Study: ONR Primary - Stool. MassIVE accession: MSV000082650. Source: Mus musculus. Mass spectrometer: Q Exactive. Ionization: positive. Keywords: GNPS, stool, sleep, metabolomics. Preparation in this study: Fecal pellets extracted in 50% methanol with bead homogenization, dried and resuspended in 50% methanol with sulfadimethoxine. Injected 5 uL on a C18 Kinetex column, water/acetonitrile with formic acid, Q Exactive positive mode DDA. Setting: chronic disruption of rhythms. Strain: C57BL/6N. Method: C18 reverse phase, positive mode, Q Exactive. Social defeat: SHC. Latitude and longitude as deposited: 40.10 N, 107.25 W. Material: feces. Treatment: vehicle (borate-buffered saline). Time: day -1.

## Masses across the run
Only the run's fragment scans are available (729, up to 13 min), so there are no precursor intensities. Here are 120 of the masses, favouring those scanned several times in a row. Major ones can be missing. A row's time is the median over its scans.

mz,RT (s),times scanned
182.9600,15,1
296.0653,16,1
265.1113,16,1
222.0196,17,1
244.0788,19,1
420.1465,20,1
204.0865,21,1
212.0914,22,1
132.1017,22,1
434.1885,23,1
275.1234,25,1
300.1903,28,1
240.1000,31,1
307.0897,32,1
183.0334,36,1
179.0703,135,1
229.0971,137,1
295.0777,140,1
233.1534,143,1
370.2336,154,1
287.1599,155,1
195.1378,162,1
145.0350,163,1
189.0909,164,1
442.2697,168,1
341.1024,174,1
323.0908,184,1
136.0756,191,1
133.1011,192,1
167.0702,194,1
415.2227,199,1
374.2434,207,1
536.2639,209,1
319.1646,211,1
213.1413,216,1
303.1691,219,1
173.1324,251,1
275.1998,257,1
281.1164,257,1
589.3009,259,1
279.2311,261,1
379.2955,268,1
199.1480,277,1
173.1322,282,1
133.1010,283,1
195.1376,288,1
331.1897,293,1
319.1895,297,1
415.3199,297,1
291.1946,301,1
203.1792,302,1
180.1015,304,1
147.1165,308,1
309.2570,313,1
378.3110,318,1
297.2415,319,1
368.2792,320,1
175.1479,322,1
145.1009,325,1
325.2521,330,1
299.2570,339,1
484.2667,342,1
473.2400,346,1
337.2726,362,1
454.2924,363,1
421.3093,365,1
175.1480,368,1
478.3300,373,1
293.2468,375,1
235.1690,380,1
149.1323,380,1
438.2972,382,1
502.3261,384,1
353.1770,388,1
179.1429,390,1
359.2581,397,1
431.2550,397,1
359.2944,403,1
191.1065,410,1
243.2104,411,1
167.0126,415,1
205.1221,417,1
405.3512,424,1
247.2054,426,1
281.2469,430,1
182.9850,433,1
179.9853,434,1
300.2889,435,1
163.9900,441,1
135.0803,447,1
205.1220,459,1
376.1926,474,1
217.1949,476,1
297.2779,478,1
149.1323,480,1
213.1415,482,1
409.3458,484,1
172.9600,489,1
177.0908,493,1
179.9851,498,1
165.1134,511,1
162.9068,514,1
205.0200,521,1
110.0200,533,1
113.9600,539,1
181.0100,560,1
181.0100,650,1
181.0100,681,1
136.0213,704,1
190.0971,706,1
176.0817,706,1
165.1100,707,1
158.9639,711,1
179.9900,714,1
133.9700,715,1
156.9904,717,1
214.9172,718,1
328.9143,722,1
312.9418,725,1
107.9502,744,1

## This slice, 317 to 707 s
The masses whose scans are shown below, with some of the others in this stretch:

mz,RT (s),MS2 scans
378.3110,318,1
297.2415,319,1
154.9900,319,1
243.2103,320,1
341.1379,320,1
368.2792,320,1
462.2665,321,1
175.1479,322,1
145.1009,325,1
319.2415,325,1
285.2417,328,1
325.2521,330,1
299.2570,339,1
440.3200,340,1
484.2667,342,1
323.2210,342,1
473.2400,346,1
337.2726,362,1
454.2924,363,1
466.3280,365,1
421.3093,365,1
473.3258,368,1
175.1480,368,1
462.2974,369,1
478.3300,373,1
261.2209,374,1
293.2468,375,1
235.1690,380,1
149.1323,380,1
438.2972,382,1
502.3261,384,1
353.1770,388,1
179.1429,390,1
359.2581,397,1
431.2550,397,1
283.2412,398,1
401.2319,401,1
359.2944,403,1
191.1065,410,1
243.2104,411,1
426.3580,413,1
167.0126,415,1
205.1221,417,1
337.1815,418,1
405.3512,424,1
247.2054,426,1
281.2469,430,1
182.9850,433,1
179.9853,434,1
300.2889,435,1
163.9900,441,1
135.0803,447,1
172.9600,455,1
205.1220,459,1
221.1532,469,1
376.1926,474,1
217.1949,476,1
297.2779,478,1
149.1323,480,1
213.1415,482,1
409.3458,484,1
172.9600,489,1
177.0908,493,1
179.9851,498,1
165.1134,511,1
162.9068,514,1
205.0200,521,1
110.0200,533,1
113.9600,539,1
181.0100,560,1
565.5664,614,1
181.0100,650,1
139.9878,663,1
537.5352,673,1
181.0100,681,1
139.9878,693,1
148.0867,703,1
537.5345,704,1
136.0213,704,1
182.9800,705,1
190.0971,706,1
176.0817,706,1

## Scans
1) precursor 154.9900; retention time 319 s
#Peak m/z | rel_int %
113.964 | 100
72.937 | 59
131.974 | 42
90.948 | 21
Likely inorganic or metal-containing ion.

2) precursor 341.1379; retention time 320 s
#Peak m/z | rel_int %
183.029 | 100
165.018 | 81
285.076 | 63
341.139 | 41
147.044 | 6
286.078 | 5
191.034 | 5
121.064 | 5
C20H20O5, [M+H]+: 8-Prenylnaringenin or an isomer (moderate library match). CC(C)=CCc1c(O)cc(O)c2c1OC(c1ccc(O)cc1)CC2=O Ambiguous: 6-Prenylnaringenin (CC(C)=CCc1c(O)cc2c(c1O)C(=O)CC(c1ccc(O)cc1)O2) fits too.
Assigned peaks:
- 121.064 C8H9O+
- 147.044 C9H7O2+
- 165.018 C8H5O4+
- 183.029 C8H7O5+
- 191.034 C10H7O4+
- 285.076 C16H13O5+
- 341.139 precursor

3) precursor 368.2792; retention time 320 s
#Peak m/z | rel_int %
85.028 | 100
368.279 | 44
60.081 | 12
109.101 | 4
Ion formula C21H38NO4+; adduct and structure open.
Assigned peaks:
- 60.081 C3H10N+
- 85.028 C4H5O2+
- 109.101 C8H13+
- 368.279 precursor

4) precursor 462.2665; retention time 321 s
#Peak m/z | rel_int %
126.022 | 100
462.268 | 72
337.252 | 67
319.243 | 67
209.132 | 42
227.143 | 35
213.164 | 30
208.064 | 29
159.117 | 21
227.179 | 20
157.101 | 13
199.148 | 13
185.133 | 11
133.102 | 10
Tentative composition C26H40NO4S+.
Assigned peaks:
- 126.022 C2H8NO3S+
- 133.102 C10H13+
- 157.101 C12H13+
- 159.117 C12H15+
- 185.133 C14H17+
- 199.148 C15H19+
- 208.064 C7H14NO4S+
- 209.132 C16H17+
- 213.164 C16H21+
- 227.143 C16H19O+
- 227.179 C17H23+
- 319.243 C24H31+
- 337.252 C24H33O+
- 462.268 precursor

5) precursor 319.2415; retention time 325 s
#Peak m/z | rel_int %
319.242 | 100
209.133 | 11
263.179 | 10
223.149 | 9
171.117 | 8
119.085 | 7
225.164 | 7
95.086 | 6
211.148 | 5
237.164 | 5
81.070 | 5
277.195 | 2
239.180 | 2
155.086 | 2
Ion formula C24H31+; adduct and structure open.
Assigned peaks:
- 81.070 C6H9+
- 95.086 C7H11+
- 119.085 C9H11+
- 155.086 C12H11+
- 171.117 C13H15+
- 209.133 C16H17+
- 211.148 C16H19+
- 223.149 C17H19+
- 225.164 C17H21+
- 237.164 C18H21+
- 239.180 C18H23+
- 263.179 C20H23+
- 277.195 C21H25+
- 319.242 precursor

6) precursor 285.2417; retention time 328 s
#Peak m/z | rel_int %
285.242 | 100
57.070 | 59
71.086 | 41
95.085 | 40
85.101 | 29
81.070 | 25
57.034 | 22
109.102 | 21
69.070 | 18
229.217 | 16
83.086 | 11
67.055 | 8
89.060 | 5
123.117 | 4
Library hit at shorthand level: MG 14:0 | C17H34O4 | [M+H-H2O]+. Branching and the place of the chain on the backbone are not determined.
Assigned peaks:
- 57.034 C3H5O+
- 57.070 C4H9+
- 67.055 C5H7+
- 69.070 C5H9+
- 71.086 C5H11+
- 81.070 C6H9+
- 83.086 C6H11+
- 85.101 C6H13+
- 95.085 C7H11+
- 109.102 C8H13+
- 123.117 C9H15+
- 285.242 precursor

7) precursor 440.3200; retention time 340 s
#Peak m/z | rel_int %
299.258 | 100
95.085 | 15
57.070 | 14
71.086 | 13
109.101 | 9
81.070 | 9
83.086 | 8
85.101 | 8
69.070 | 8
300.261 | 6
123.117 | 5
Fragments with one fitting formula: 123.117 C9H15+, 109.101 C8H13+, 95.085 C7H11+, 85.101 C6H13+, 83.086 C6H11+, 81.070 C6H9+, 71.086 C5H11+, 69.070 C5H9+, 57.070 C4H9+. Candidate ion formulas, none certain: C25H46NO3S+, score 0.19; C21H46NO8+, score 0.14.

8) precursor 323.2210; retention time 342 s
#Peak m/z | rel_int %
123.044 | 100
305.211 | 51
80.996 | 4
Ion C19H31O4+, likely [M+H]+ of C19H30O4; structure open.
Structure candidates for C19H30O4 [M+H]+, most likely first:
- 1-(3,5-dihydroxyphenyl)-12-hydroxytridecan-2-one, CC(O)CCCCCCCCCC(=O)Cc1cc(O)cc(O)c1 (24%)
- 13-(3,5-dihydroxyphenyl)-12-hydroxytridecan-6-one, CCCCCC(=O)CCCCCC(O)Cc1cc(O)cc(O)c1 (4%)
- none of these (72%)
Assigned peaks:
- 123.044 C7H7O2+
- 305.211 C19H29O3+

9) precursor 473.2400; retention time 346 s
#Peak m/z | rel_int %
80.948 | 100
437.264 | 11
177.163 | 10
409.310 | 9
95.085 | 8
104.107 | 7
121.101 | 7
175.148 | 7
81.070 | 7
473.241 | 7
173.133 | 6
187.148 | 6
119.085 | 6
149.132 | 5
Mass differences fit HCl to 437.264. Fragments with one fitting formula: 173.133 C13H17+, 149.132 C11H17+, 121.101 C9H13+, 119.085 C9H11+, 104.107 C5H14NO+, 95.085 C7H11+, 81.070 C6H9+.

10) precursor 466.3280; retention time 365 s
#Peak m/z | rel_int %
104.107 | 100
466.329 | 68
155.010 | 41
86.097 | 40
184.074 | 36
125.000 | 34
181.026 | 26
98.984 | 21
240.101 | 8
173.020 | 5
A weak lead: LPC O-15:1, C23H48NO6P, [M+H]+.
Assigned peaks:
- 86.097 C5H12N+
- 98.984 H4O4P+
- 104.107 C5H14NO+
- 125.000 C2H6O4P+
- 155.010 C3H8O5P+
- 173.020 C3H10O6P+
- 181.026 C5H10O5P+
- 184.074 C5H15NO4P+
- 240.101 C8H19NO5P+
- 466.329 precursor

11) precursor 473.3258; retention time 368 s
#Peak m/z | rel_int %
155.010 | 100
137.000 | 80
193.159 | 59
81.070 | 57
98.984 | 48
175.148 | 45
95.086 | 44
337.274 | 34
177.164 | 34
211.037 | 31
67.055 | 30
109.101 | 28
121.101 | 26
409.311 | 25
Ion C29H45O5+, likely [M+H]+ of C29H44O5; structure open. A better scan would help confirm this.
Assigned peaks:
- 67.055 C5H7+
- 81.070 C6H9+
- 95.086 C7H11+
- 109.101 C8H13+
- 121.101 C9H13+
- 175.148 C13H19+
- 177.164 C13H21+
- 193.159 C13H21O+
- 337.274 C21H37O3+
- 409.311 C28H41O2+

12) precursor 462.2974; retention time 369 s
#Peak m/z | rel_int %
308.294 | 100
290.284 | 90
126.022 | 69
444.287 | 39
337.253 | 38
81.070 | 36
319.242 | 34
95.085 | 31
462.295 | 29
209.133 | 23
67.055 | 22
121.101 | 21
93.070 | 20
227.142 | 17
Likely the lipid LPE O-18:3 (C23H44NO6P, [M+H]+). A better scan would help confirm this.
Assigned peaks:
- 67.055 C5H7+
- 81.070 C6H9+
- 93.070 C7H9+
- 95.085 C7H11+
- 121.101 C9H13+
- 209.133 C16H17+
- 227.142 C16H19O+
- 290.284 C20H36N+
- 308.294 C20H38NO+
- 444.287 C23H43NO5P+
- 462.295 precursor

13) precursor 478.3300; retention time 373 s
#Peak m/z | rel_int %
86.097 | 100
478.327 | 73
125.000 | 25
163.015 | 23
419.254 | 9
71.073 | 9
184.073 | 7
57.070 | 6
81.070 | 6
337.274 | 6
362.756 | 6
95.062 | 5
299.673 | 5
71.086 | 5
Likely the lipid LPC 16:0 (C24H50NO7P, [M+H-H2O]+).
Assigned peaks:
- 57.070 C4H9+
- 71.086 C5H11+
- 81.070 C6H9+
- 86.097 C5H12N+
- 125.000 C2H6O4P+
- 163.015 C5H8O4P+
- 184.073 C5H15NO4P+
- 337.274 C21H37O3+
- 419.254 C21H40O6P+
- 478.327 precursor

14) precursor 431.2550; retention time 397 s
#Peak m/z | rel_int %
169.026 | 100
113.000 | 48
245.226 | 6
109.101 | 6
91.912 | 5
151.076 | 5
Candidate ion formulas, none certain: C22H40O6P+, score 0.67; C24H40KO4+, score 0.18; C27H36NaO3+, score 0.13. Top candidate: [M+H]+ of C22H39O6P. If C22H40O6P+: assigned product ions: 245.226 C18H29+, 169.026 C4H10O5P+, 151.076 C9H11O2+, 113.000 CH6O4P+, 109.101 C8H13+.

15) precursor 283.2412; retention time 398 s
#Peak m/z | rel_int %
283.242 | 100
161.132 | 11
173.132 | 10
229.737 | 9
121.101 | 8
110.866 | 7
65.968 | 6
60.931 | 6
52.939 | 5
Ion formula C21H31+; adduct and structure open. A better scan would help confirm this.

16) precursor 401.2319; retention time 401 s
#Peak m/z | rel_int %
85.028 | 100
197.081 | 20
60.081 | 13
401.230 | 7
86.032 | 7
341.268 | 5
Ion formula C24H33O5+; adduct and structure open. A better scan would help confirm this.
Assigned peaks:
- 85.028 C4H5O2+
- 197.081 C10H13O4+
- 401.230 precursor

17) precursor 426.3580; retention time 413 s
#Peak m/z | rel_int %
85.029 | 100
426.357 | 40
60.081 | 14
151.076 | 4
Ion formula C25H48NO4+; adduct and structure open.
Assigned peaks:
- 60.081 C3H10N+
- 85.029 C4H5O2+
- 151.076 C9H11O2+
- 426.357 precursor

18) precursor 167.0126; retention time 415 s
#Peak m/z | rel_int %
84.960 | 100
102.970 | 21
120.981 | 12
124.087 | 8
Reads as calcium adduct ion (CaC5H7N2O2+).

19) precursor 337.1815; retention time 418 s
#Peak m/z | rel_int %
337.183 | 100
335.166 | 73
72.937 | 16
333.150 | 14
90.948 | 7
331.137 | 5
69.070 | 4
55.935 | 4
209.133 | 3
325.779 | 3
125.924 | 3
Fragments with one fitting formula: 69.070 C5H9+. Candidate ion formulas, none certain: C19H29O3S+, score 0.11.

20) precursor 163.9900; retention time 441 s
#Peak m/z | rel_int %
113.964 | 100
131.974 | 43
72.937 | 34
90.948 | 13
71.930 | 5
Likely inorganic or metal-containing ion.

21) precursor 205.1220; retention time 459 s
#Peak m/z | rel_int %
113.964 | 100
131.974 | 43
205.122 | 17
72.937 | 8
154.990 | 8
Likely inorganic or metal-containing ion.

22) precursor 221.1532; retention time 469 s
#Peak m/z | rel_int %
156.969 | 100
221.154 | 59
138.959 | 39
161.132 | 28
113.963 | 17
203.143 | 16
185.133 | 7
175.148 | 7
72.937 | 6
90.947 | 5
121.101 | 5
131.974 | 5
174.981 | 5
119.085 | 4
Tentative composition C14H21O2+. Some main peaks are unassigned, so the spectrum may be mixed.

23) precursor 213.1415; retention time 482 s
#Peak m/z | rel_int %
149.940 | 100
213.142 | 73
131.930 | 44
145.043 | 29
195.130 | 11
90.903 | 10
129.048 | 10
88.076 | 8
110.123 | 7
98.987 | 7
Mass differences fit H2O to 195.130.

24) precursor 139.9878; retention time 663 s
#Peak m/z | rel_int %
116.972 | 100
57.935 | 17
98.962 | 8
Likely inorganic or metal-containing ion.

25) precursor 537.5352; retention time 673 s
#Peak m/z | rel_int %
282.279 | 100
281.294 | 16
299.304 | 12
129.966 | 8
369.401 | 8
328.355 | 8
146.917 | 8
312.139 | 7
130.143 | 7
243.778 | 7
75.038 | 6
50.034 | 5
Tentatively N-[2-(hexadecanoylamino)ethyl]hexadecanamide, CCCCCCCCCCCCCCCC(=O)NCCNC(=O)CCCCCCCCCCCCCCC or a related isomer (C34H68N2O2, [M+H]+). A better scan would help confirm this.
Assigned peaks:
- 281.294 C18H37N2+
- 282.279 C18H36NO+

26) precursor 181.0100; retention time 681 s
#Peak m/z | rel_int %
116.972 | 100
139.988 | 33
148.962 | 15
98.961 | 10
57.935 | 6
Likely inorganic or metal-containing ion.

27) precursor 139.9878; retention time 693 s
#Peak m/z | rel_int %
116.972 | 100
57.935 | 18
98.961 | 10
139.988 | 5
Likely inorganic or metal-containing ion.

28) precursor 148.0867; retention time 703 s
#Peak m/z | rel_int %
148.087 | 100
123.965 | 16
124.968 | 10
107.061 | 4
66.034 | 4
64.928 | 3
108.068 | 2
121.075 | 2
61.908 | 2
Tentative composition C8H10N3+. May be an in-source fragment.

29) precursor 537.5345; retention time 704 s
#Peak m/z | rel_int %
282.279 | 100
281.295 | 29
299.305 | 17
Tentatively N-[2-(hexadecanoylamino)ethyl]hexadecanamide, CCCCCCCCCCCCCCCC(=O)NCCNC(=O)CCCCCCCCCCCCCCC or a related isomer (C34H68N2O2, [M+H]+). Class: Fatty Acyls.
Assigned peaks:
- 281.295 C18H37N2+
- 282.279 C18H36NO+
- 299.305 C18H39N2O+

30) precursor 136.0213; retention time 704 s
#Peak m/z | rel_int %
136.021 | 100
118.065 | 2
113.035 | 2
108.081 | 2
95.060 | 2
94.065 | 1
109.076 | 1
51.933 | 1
Tentative composition C7H6NS+. A better scan would help confirm this.

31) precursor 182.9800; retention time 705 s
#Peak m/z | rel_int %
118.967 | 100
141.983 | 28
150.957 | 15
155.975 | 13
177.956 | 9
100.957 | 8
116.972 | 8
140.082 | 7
Likely inorganic or metal-containing ion.

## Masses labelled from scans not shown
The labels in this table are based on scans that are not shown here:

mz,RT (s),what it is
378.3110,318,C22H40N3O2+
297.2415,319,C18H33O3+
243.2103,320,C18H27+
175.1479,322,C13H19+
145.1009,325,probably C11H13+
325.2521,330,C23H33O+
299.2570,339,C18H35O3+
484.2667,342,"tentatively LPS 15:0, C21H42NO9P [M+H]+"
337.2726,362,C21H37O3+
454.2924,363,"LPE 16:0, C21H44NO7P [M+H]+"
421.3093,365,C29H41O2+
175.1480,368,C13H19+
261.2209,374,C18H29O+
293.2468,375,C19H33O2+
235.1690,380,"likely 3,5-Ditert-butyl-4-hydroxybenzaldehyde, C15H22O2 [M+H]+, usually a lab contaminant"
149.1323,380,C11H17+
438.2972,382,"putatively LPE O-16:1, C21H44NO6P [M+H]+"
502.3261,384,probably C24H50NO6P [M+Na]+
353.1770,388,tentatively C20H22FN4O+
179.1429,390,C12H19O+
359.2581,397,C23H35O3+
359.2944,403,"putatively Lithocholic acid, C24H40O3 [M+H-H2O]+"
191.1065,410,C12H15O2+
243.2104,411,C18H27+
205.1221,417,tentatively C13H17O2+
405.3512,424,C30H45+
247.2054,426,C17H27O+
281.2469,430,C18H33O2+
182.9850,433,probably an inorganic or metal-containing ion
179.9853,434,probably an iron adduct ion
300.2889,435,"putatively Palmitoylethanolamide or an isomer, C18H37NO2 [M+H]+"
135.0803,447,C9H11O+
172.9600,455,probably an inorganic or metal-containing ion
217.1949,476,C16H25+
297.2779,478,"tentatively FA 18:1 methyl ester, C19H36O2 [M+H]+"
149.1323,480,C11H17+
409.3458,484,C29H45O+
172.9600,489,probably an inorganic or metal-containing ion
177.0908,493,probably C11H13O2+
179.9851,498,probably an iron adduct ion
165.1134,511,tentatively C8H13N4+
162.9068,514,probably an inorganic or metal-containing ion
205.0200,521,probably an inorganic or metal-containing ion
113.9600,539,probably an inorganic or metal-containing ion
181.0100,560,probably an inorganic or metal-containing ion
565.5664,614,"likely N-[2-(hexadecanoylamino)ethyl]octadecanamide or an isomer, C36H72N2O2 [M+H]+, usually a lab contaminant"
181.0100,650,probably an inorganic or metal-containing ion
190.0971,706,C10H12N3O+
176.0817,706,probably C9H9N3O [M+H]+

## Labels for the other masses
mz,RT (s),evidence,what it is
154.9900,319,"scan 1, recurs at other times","probably an inorganic or metal-containing ion (perhaps background, or a peak's tail)"
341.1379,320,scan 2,"tentatively 8-Prenylnaringenin or an isomer, C20H20O5 [M+H]+"
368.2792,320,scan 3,C21H38NO4+
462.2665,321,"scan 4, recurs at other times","tentatively C26H40NO4S+ (perhaps background, or a peak's tail)"
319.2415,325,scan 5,C24H31+
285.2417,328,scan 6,"putatively MG 14:0, C17H34O4 [M+H-H2O]+"
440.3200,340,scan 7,not assigned
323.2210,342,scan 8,probably C19H30O4 [M+H]+
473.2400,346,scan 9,not assigned
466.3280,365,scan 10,"tentatively LPC O-15:1, C23H48NO6P [M+H]+"
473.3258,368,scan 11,probably C29H44O5 [M+H]+
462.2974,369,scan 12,"likely LPE O-18:3, C23H44NO6P [M+H]+"
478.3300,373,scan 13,"likely LPC 16:0, C24H50NO7P [M+H-H2O]+"
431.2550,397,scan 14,not assigned
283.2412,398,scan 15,probably C21H31+
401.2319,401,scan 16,probably C24H33O5+
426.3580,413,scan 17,C25H48NO4+
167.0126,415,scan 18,probably a calcium adduct ion
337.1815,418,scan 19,not assigned
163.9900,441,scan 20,probably an inorganic or metal-containing ion
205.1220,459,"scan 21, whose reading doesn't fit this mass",not assigned
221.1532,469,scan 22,tentatively C14H21O2+ (the spectrum may be mixed)
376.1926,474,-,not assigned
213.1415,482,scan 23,not assigned
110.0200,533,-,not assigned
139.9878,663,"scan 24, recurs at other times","probably an inorganic or metal-containing ion (perhaps background, or a peak's tail)"
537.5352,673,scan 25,"tentatively N-[2-(hexadecanoylamino)ethyl]hexadecanamide or an isomer, C34H68N2O2 [M+H]+, usually a lab contaminant"
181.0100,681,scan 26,probably an inorganic or metal-containing ion
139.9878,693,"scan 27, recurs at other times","probably an inorganic or metal-containing ion (perhaps background, or a peak's tail)"
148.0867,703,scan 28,tentatively C8H10N3+
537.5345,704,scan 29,"tentatively N-[2-(hexadecanoylamino)ethyl]hexadecanamide or an isomer, C34H68N2O2 [M+H]+, usually a lab contaminant"
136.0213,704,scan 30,tentatively C7H6NS+
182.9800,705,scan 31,probably an inorganic or metal-containing ion